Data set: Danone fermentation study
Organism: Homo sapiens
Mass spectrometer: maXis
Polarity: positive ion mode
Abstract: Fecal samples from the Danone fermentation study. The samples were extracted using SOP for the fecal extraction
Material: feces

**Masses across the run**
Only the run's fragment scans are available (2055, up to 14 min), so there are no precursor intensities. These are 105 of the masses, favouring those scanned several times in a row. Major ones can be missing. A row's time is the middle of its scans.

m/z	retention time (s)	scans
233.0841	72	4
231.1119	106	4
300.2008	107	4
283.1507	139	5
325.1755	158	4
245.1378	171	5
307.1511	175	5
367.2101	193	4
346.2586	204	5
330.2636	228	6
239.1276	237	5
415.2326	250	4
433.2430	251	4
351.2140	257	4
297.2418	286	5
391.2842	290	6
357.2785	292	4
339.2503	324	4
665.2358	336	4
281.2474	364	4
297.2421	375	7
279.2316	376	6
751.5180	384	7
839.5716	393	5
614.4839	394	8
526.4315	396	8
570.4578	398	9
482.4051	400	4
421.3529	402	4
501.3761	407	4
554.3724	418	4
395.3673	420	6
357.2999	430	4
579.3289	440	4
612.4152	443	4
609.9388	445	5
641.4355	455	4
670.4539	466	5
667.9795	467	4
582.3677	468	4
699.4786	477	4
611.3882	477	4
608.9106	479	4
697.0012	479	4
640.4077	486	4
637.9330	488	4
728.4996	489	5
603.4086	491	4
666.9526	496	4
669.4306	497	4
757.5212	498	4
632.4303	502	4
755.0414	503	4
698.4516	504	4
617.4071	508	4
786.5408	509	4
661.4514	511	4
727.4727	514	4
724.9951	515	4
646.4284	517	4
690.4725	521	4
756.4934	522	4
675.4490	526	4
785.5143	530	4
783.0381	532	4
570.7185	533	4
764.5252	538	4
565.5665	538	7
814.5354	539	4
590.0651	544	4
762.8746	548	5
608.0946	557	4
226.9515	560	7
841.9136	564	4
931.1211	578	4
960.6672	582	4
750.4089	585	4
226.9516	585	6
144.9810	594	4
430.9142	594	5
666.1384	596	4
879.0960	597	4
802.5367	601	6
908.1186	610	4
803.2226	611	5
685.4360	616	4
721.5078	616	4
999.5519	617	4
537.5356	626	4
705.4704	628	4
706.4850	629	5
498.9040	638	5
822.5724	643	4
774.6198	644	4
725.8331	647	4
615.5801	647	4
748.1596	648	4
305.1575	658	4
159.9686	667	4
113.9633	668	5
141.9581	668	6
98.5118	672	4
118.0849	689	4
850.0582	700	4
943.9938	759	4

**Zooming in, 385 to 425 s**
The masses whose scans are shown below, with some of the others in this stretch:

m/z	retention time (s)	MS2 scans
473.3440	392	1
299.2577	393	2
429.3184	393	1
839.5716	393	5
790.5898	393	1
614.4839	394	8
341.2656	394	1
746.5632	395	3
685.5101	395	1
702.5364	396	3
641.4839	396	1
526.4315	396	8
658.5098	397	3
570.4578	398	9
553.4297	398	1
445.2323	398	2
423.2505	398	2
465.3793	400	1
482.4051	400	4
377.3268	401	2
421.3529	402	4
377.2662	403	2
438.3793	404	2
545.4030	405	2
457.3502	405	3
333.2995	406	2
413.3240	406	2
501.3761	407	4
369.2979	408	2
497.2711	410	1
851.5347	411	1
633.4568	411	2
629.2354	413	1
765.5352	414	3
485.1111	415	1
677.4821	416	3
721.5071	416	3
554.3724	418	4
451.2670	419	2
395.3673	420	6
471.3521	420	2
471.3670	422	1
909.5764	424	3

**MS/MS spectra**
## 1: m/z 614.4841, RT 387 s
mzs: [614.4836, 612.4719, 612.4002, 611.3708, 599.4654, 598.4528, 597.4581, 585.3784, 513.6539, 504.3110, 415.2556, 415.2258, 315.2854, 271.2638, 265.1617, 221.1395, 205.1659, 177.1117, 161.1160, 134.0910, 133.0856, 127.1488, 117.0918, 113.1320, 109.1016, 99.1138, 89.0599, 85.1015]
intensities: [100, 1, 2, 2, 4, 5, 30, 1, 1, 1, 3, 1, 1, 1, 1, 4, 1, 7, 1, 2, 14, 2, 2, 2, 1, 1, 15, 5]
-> Tentatively CCCCCCCCCCCCCOCCOCCOCCOCCOCCOCCOCCOCCOCCO or a related isomer (C31H64O10, [M+NH4]+). Likely class: Organooxygen compounds.
Peak formulas, by exact mass:
  85.1015 = C6H13+
  89.0599 = C4H9O2+
  113.1320 = C8H17+
  127.1488 = C9H19+
  133.0856 = C6H13O3+
  177.1117 = C8H17O4+
  221.1395 = C13H19NO2+•
  271.2638 = C17H35O2+
  597.4581 = C31H65O10+ (NH3 lost)
  598.4528 = C30H64NO10+ (CH4 lost)
  614.4836 = C31H68NO10+ (precursor)
Candidates for C31H64O10 [M+NH4]+, with the chance of each:
  CCCCCCCCCCCCCOCCOCCOCCOCCOCCOCCOCCOCCOCCO: 0.37
  CC(C)CCCCCCCCCCOCCOCCOCCOCCOCCOCCOCCOCCOCCO: 0.06
  CCCCCCCCCCC(C)COCCOCCOCCOCCOCCOCCOCCOCCOCCO: 0.04
  none of these: 0.53

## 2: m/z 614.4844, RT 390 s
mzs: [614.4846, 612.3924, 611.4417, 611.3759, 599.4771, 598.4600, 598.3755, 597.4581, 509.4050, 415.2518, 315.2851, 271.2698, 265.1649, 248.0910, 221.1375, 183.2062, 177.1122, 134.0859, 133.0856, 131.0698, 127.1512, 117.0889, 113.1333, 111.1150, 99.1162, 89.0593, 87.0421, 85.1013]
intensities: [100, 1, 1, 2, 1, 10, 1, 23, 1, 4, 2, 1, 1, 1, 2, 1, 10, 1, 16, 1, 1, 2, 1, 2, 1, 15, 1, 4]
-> Tentatively CCCCCCCCCCCCCOCCOCCOCCOCCOCCOCCOCCOCCOCCO or a related isomer (C31H64O10, [M+NH4]+). Likely class: Organooxygen compounds.
Peak formulas, by exact mass:
  85.1013 = C6H13+
  89.0593 = C4H9O2+
  99.1162 = C7H15+
  131.0698 = C6H11O3+
  133.0856 = C6H13O3+
  177.1122 = C8H17O4+
  221.1375 = C10H21O5+
  265.1649 = C12H25O6+
  415.2518 = C18H39O10+
  509.4050 = C27H57O8+
  597.4581 = C31H65O10+ (NH3 lost)
  614.4846 = C31H68NO10+ (precursor)
Candidates for C31H64O10 [M+NH4]+, with the chance of each:
  CCCCCCCCCCCCCOCCOCCOCCOCCOCCOCCOCCOCCOCCO: 0.37
  CC(C)CCCCCCCCCCOCCOCCOCCOCCOCCOCCOCCOCCOCCO: 0.06
  CCCCCCCCCCC(C)COCCOCCOCCOCCOCCOCCOCCOCCOCCO: 0.04
  none of these: 0.53

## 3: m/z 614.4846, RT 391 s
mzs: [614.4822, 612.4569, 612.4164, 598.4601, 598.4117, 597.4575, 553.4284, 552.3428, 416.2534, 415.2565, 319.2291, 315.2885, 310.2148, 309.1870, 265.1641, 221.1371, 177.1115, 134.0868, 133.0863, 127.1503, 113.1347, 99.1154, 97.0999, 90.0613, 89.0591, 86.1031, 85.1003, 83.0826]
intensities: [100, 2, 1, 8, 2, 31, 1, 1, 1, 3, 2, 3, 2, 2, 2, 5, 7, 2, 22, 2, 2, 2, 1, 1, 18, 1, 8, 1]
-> Tentatively CCCCCCCCCCCCCOCCOCCOCCOCCOCCOCCOCCOCCOCCO or a related isomer (C31H64O10, [M+NH4]+). Likely class: Organooxygen compounds.
Peak formulas, by exact mass:
  85.1003 = C6H13+
  89.0591 = C4H9O2+
  133.0863 = C6H13O3+
  177.1115 = C8H17O4+
  221.1371 = C10H21O5+
  265.1641 = C12H25O6+
  310.2148 = C21H28NO+
  315.2885 = C19H39O3+
  553.4284 = C29H61O9+ (C2H7NO lost)
  597.4575 = C31H65O10+ (NH3 lost)
  614.4822 = C31H68NO10+ (precursor)
Candidates for C31H64O10 [M+NH4]+, with the chance of each:
  CCCCCCCCCCCCCOCCOCCOCCOCCOCCOCCOCCOCCOCCO: 0.37
  CC(C)CCCCCCCCCCOCCOCCOCCOCCOCCOCCOCCOCCOCCO: 0.06
  CCCCCCCCCCC(C)COCCOCCOCCOCCOCCOCCOCCOCCOCCO: 0.04
  none of these: 0.53

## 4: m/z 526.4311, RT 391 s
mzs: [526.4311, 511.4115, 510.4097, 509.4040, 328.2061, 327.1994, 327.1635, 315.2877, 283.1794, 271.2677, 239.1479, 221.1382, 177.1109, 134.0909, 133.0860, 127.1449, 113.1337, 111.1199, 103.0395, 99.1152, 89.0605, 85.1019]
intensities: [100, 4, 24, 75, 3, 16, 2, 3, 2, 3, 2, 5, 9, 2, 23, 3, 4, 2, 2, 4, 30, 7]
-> Ion formula probably C27H60NO8+. This ion alone may not settle the call.
Peak formulas, by exact mass:
  85.1019 = C6H13+
  327.1994 = C14H31O8+
  509.4040 = C27H57O8+ (NH3 lost)
  526.4311 = C27H60NO8+ (precursor)

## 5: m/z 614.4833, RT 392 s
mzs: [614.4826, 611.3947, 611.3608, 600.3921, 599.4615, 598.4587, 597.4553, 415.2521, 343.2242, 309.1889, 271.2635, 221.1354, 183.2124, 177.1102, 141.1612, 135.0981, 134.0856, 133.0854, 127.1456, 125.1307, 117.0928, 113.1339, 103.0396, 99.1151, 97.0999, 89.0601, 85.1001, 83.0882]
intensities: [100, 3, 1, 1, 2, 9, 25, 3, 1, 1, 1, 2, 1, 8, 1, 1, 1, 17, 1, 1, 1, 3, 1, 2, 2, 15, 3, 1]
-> Ion formula probably C31H68NO10+. This scan alone may not settle the call.
Peak formulas, by exact mass:
  85.1001 = C6H13+
  89.0601 = C4H9O2+
  103.0396 = C4H7O3+
  133.0854 = C6H13O3+
  271.2635 = C17H35O2+
  309.1889 = C14H29O7+
  415.2521 = C18H39O10+
  597.4553 = C31H65O10+ (NH3 lost)
  614.4826 = C31H68NO10+ (precursor)

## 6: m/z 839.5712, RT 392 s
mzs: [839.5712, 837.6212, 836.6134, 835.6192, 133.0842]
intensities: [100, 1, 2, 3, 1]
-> Ion formula probably C41H84NaO15+. This ion alone may not settle the call.

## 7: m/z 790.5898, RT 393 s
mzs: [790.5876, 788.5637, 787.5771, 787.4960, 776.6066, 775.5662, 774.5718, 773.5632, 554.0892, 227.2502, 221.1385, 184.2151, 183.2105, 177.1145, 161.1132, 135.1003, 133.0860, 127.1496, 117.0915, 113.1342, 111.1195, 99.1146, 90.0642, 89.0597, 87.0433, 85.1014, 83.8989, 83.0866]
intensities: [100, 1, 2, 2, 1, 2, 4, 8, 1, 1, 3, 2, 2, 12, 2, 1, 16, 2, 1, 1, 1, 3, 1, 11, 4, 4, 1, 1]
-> The ion is C39H84NO14+. Likely class: Organooxygen compounds.
Peak formulas, by exact mass:
  85.1014 = C6H13+
  87.0433 = C4H7O2+
  89.0597 = C4H9O2+
  117.0915 = C6H13O2+
  133.0860 = C6H13O3+
  135.1003 = C6H15O3+
  177.1145 = C11H15NO+•
  183.2105 = C13H27+
  221.1385 = C10H21O5+
  773.5632 = C39H81O14+ (NH3 lost)
  790.5876 = C39H84NO14+ (precursor)

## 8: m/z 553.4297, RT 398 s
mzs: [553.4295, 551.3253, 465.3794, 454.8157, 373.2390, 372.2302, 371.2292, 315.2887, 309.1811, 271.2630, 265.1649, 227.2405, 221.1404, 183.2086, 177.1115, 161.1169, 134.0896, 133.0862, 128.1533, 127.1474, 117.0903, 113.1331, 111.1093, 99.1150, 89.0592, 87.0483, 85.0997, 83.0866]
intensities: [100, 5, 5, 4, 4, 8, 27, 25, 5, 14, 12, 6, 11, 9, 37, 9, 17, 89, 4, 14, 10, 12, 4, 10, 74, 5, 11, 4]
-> Likely formula C29H60O9 ([M+H]+, ion C29H61O9+). Likely class: Organooxygen compounds.
Peak formulas, by exact mass:
  89.0592 = C4H9O2+
  113.1331 = C8H17+
  117.0903 = C6H13O2+
  127.1474 = C9H19+
  133.0862 = C6H13O3+
  161.1169 = C8H17O3+
  177.1115 = C8H17O4+
  265.1649 = C12H25O6+
  271.2630 = C17H35O2+
  315.2887 = C19H39O3+
  465.3794 = C25H53O7+ (C4H8O2 lost)
  553.4295 = C29H61O9+ (precursor)
Candidates for C29H60O9 [M+H]+, with the chance of each:
  CCCCCCCCCCCCCOCCOCCOCCOCCOCCOCCOCCOCCO: 0.36
  CC(C)CCCCCCCCCCOCCOCCOCCOCCOCCOCCOCCOCCO: 0.05
  none of these: 0.59

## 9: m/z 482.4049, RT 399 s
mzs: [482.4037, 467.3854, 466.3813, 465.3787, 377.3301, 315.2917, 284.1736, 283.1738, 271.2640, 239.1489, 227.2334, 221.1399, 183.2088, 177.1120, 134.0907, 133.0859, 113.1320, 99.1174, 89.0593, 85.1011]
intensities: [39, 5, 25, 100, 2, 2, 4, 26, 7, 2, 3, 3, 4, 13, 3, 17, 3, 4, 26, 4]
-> Likely formula C25H52O7 ([M+NH4]+, ion C25H56NO7+). Likely class: Organooxygen compounds.
Peak formulas, by exact mass:
  99.1174 = C7H15+
  283.1738 = C12H27O7+
  465.3787 = C25H53O7+ (NH3 lost)
  482.4037 = C25H56NO7+ (precursor)
Candidates for C25H52O7 [M+NH4]+, with the chance of each:
  CCCCCCCCCCCCCOCCOCCOCCOCCOCCOCCO: 0.33
  CC(C)CCCCCCCCCCOCCOCCOCCOCCOCCOCCO: 0.15
  none of these: 0.52

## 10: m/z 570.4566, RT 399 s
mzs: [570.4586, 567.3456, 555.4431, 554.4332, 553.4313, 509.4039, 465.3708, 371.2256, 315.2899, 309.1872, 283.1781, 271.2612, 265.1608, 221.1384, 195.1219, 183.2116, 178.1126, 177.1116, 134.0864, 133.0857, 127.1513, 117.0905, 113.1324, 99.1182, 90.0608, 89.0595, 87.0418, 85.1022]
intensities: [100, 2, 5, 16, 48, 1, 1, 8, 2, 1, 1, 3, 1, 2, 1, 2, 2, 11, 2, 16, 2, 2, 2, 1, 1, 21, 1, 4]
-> Elutes with scan 8, and together they fit one molecule, C29H60O9, as [M+H]+ there and [M+NH4]+ here. That would make the ion C29H64NO9+.
Peak formulas, by exact mass:
  89.0595 = C4H9O2+
  113.1324 = C8H17+
  133.0857 = C6H13O3+
  177.1116 = C8H17O4+
  221.1384 = C10H21O5+
  271.2612 = C17H35O2+
  371.2256 = C16H35O9+
  553.4313 = C29H61O9+ (NH3 lost)
  570.4586 = C29H64NO9+ (precursor)
Candidates for C29H60O9 [M+NH4]+, with the chance of each:
  CCCCCCCCCCCCCOCCOCCOCCOCCOCCOCCOCCOCCO: 0.33
  CC(C)CCCCCCCCCCOCCOCCOCCOCCOCCOCCOCCOCCO: 0.07
  none of these: 0.60

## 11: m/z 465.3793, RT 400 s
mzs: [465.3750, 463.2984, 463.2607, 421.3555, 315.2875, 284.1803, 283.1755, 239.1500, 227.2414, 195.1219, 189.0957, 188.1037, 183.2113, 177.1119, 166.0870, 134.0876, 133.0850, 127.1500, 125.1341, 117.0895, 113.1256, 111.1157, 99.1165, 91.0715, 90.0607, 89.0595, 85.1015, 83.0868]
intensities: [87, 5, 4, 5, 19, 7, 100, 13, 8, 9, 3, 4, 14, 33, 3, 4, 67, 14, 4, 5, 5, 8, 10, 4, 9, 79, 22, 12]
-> Comes out with scan 9, and the two masses fit one molecule, C25H52O7, as [M+NH4]+ there and [M+H]+ here. So this ion is probably C25H53O7+.
Peak formulas, by exact mass:
  85.1015 = C6H13+
  99.1165 = C7H15+
  111.1157 = C8H15+
  195.1219 = C8H19O5+
  283.1755 = C12H27O7+
  315.2875 = C19H39O3+
  465.3750 = C25H53O7+ (precursor)
Candidates for C25H52O7 [M+H]+, with the chance of each:
  CCCCCCCCCCCCCOCCOCCOCCOCCOCCOCCO: 0.34
  CC(C)CCCCCCCCCCOCCOCCOCCOCCOCCOCCO: 0.13
  none of these: 0.53

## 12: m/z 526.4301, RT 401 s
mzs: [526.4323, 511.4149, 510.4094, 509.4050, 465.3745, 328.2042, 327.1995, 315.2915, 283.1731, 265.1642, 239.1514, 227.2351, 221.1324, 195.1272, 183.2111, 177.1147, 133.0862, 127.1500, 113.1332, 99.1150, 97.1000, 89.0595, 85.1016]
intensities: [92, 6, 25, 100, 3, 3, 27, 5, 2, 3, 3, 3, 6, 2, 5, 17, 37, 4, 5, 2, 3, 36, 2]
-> Likely formula C27H56O8 ([M+NH4]+, ion C27H60NO8+). Likely class: Organooxygen compounds.
Peak formulas, by exact mass:
  183.2111 = C13H27+
  327.1995 = C14H31O8+
  509.4050 = C27H57O8+ (NH3 lost)
  526.4323 = C27H60NO8+ (precursor)
Candidates for C27H56O8 [M+NH4]+, with the chance of each:
  CCCCCCCCCCCCCOCCOCCOCCOCCOCCOCCOCCO: 0.23
  CC(C)CCCCCCCCCCOCCOCCOCCOCCOCCOCCOCCO: 0.16
  none of these: 0.61

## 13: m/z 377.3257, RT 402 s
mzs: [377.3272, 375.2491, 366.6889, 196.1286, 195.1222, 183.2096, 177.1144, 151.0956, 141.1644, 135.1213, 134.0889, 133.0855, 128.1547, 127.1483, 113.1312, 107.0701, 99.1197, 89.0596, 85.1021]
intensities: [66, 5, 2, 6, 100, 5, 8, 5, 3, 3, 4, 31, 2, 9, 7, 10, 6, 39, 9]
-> Likely formula C21H44O5 ([M+H]+, ion C21H45O5+). Likely class: Organooxygen compounds.
Peak formulas, by exact mass:
  107.0701 = C4H11O3+
  127.1483 = C9H19+
  151.0956 = C6H15O4+
  183.2096 = C13H27+
  195.1222 = C8H19O5+
  377.3272 = C21H45O5+ (precursor)
Candidates for C21H44O5 [M+H]+, with the chance of each:
  2-[2-[2-(2-tridecoxyethoxy)ethoxy]ethoxy]ethanol, CCCCCCCCCCCCCOCCOCCOCCOCCO: 0.43
  2-[2-[2-[2-(11-methyldodecoxy)ethoxy]ethoxy]ethoxy]ethanol, CC(C)CCCCCCCCCCOCCOCCOCCOCCO: 0.05
  none of these: 0.52

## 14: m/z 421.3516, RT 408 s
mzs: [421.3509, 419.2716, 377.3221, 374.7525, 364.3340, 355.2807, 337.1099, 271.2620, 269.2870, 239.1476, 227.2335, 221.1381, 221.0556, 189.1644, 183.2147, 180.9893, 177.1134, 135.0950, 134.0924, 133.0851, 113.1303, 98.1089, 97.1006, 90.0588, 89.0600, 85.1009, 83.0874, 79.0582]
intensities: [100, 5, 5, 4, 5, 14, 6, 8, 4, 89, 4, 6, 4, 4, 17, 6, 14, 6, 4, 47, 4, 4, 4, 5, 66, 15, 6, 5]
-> Likely formula C23H48O6 ([M+H]+, ion C23H49O6+). Likely class: Organooxygen compounds.
Peak formulas, by exact mass:
  85.1009 = C6H13+
  97.1006 = C7H13+
  239.1476 = C10H23O6+
  271.2620 = C17H35O2+
  421.3509 = C23H49O6+ (precursor)
Candidates for C23H48O6 [M+H]+, with the chance of each:
  2-[2-[2-[2-(2-tridecoxyethoxy)ethoxy]ethoxy]ethoxy]ethanol, CCCCCCCCCCCCCOCCOCCOCCOCCOCCO: 0.46
  CC(C)CC(C)CC(C)CC(C)COCCOCCOCCOCCOCCO: 0.04
  CC(C)CC(C)CCCC(C)CCOCCOCCOCCOCCOCCO: 0.03
  none of these: 0.47

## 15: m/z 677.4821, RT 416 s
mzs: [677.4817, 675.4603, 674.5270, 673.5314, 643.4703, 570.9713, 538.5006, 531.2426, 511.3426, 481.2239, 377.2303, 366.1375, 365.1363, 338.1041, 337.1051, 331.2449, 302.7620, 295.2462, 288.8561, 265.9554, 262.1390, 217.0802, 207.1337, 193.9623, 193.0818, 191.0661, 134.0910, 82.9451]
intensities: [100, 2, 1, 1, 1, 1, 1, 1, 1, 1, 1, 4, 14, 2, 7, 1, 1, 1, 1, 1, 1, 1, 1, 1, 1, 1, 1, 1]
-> Ion formula probably C34H70NaO11+. This ion alone may not settle the call.

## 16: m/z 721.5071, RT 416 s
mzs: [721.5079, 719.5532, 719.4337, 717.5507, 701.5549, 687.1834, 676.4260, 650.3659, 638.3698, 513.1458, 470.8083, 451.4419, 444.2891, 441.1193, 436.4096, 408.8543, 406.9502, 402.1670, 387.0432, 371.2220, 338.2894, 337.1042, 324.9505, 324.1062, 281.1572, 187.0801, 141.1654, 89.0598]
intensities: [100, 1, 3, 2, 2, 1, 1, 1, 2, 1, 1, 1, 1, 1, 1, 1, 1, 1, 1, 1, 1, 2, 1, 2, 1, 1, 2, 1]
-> Ion formula probably C36H74NaO12+. This ion alone may not settle the call.

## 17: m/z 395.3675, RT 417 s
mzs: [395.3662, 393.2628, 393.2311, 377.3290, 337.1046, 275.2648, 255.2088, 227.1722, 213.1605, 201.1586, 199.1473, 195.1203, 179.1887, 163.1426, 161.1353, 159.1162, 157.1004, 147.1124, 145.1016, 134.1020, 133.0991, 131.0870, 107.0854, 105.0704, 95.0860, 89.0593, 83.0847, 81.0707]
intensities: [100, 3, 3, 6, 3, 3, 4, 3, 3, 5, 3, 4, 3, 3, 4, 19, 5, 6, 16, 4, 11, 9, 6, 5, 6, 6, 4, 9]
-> Ion formula probably C29H47+. This scan alone may not settle the call.

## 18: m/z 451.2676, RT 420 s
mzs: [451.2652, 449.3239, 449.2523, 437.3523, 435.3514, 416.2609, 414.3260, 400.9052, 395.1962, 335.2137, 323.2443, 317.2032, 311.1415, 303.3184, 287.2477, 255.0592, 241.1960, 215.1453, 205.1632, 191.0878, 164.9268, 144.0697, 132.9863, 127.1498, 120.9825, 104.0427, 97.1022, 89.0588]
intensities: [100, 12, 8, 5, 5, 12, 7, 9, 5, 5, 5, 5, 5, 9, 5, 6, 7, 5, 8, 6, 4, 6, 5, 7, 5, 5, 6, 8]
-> Ion formula probably C23H40NaO7+. This ion alone may not settle the call.

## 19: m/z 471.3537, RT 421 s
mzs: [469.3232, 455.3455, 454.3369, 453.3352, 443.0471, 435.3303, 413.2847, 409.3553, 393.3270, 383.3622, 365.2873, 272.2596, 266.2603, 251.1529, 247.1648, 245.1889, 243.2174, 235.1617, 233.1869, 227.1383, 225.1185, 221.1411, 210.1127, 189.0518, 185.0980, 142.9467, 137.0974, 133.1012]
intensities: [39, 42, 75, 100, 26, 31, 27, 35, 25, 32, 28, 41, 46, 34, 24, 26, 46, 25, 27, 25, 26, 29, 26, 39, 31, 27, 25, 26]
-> Fragments with one fitting formula: 133.1012 C10H13+.

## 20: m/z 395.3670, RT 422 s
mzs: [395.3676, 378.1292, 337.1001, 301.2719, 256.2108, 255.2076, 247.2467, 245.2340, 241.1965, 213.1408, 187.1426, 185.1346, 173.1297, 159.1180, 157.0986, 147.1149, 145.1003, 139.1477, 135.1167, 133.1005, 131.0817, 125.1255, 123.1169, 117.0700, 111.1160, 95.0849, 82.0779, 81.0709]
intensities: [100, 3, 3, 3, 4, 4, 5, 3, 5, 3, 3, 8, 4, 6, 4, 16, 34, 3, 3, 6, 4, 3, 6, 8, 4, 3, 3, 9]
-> The ion is C29H47+. This scan alone may not settle the call.

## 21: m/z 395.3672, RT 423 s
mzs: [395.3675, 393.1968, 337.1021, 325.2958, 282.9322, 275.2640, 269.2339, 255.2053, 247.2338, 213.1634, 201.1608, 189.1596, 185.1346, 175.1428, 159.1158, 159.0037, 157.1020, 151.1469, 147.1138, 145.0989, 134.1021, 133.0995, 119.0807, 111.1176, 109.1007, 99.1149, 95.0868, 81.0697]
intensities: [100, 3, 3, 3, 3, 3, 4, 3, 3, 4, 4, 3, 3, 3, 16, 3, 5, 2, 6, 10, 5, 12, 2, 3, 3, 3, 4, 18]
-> Ion formula probably C29H47+. This scan alone may not settle the call.

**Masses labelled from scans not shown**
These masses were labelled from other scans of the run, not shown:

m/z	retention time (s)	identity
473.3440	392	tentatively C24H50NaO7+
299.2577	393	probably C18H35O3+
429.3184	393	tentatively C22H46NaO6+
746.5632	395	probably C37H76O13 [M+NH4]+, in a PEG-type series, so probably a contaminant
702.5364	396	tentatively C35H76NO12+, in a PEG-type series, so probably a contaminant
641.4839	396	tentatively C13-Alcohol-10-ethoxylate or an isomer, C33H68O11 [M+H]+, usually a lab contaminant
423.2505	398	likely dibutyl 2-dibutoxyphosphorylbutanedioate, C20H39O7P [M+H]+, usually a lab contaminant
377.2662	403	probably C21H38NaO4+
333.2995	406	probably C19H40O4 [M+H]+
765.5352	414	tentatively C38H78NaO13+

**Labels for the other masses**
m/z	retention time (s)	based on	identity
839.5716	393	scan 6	tentatively C41H84NaO15+
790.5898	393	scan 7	C39H84NO14+, in a PEG-type series, so probably a contaminant
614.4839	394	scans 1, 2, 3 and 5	tentatively CCCCCCCCCCCCCOCCOCCOCCOCCOCCOCCOCCOCCOCCO or an isomer, C31H64O10 [M+NH4]+, usually a lab contaminant
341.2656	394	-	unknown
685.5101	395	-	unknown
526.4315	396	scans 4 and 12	probably C27H56O8 [M+NH4]+, in a PEG-type series, so probably a contaminant
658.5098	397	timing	probably [M+NH4]+ of the molecule that gives 641.4839 (tentatively C13-Alcohol-10-ethoxylate or an isomer), usually a lab contaminant
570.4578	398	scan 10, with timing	probably [M+NH4]+ of the molecule that gives 553.4297 (C29H60O9)
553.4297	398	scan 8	probably C29H60O9 [M+H]+
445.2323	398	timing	probably [M+Na]+ of the molecule that gives 423.2505 (likely dibutyl 2-dibutoxyphosphorylbutanedioate), usually a lab contaminant
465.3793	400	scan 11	probably C25H52O7 [M+H]+
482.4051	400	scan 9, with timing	probably [M+NH4]+ of the molecule that gives 465.3793 (C25H52O7)
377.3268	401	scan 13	probably C21H44O5 [M+H]+
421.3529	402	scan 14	probably C23H48O6 [M+H]+
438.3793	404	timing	probably [M+NH4]+ of the molecule that gives 421.3529 (C23H48O6)
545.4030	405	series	probably a PEG-type polymer or detergent, in a series 44.026 Da apart in neutral mass
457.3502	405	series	probably a PEG-type polymer or detergent, in a series 44.026 Da apart in neutral mass
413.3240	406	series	probably a PEG-type polymer or detergent, in a series 44.026 Da apart in neutral mass
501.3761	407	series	probably a PEG-type polymer or detergent, in a series 44.026 Da apart in neutral mass
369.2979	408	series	probably a PEG-type polymer or detergent, in a series 44.026 Da apart in neutral mass
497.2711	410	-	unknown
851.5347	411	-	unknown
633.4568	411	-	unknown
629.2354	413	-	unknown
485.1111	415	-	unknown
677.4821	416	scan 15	tentatively C34H70NaO11+
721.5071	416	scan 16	tentatively C36H74NaO12+
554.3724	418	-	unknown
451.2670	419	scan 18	tentatively C23H40NaO7+
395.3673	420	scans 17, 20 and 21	tentatively C29H47+
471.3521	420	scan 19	unknown
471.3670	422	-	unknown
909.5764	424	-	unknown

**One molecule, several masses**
- At 396 s, 2 masses probably come from one molecule, tentatively C13-Alcohol-10-ethoxylate or an isomer (C33H68O11), usually a lab contaminant: 641.4839 [M+H]+ and 658.5098 [M+NH4]+.
- At 398 s, 2 masses probably come from one molecule, C29H60O9: 553.4297 [M+H]+ and 570.4578 [M+NH4]+.
- At 398 s, 2 masses probably come from one molecule, likely dibutyl 2-dibutoxyphosphorylbutanedioate (C20H39O7P), usually a lab contaminant: 423.2505 [M+H]+ and 445.2323 [M+Na]+.
- At 400 s, 2 masses probably come from one molecule, C25H52O7: 465.3793 [M+H]+ and 482.4051 [M+NH4]+.
- At 402 s, 2 masses probably come from one molecule, C23H48O6: 421.3529 [M+H]+ and 438.3793 [M+NH4]+.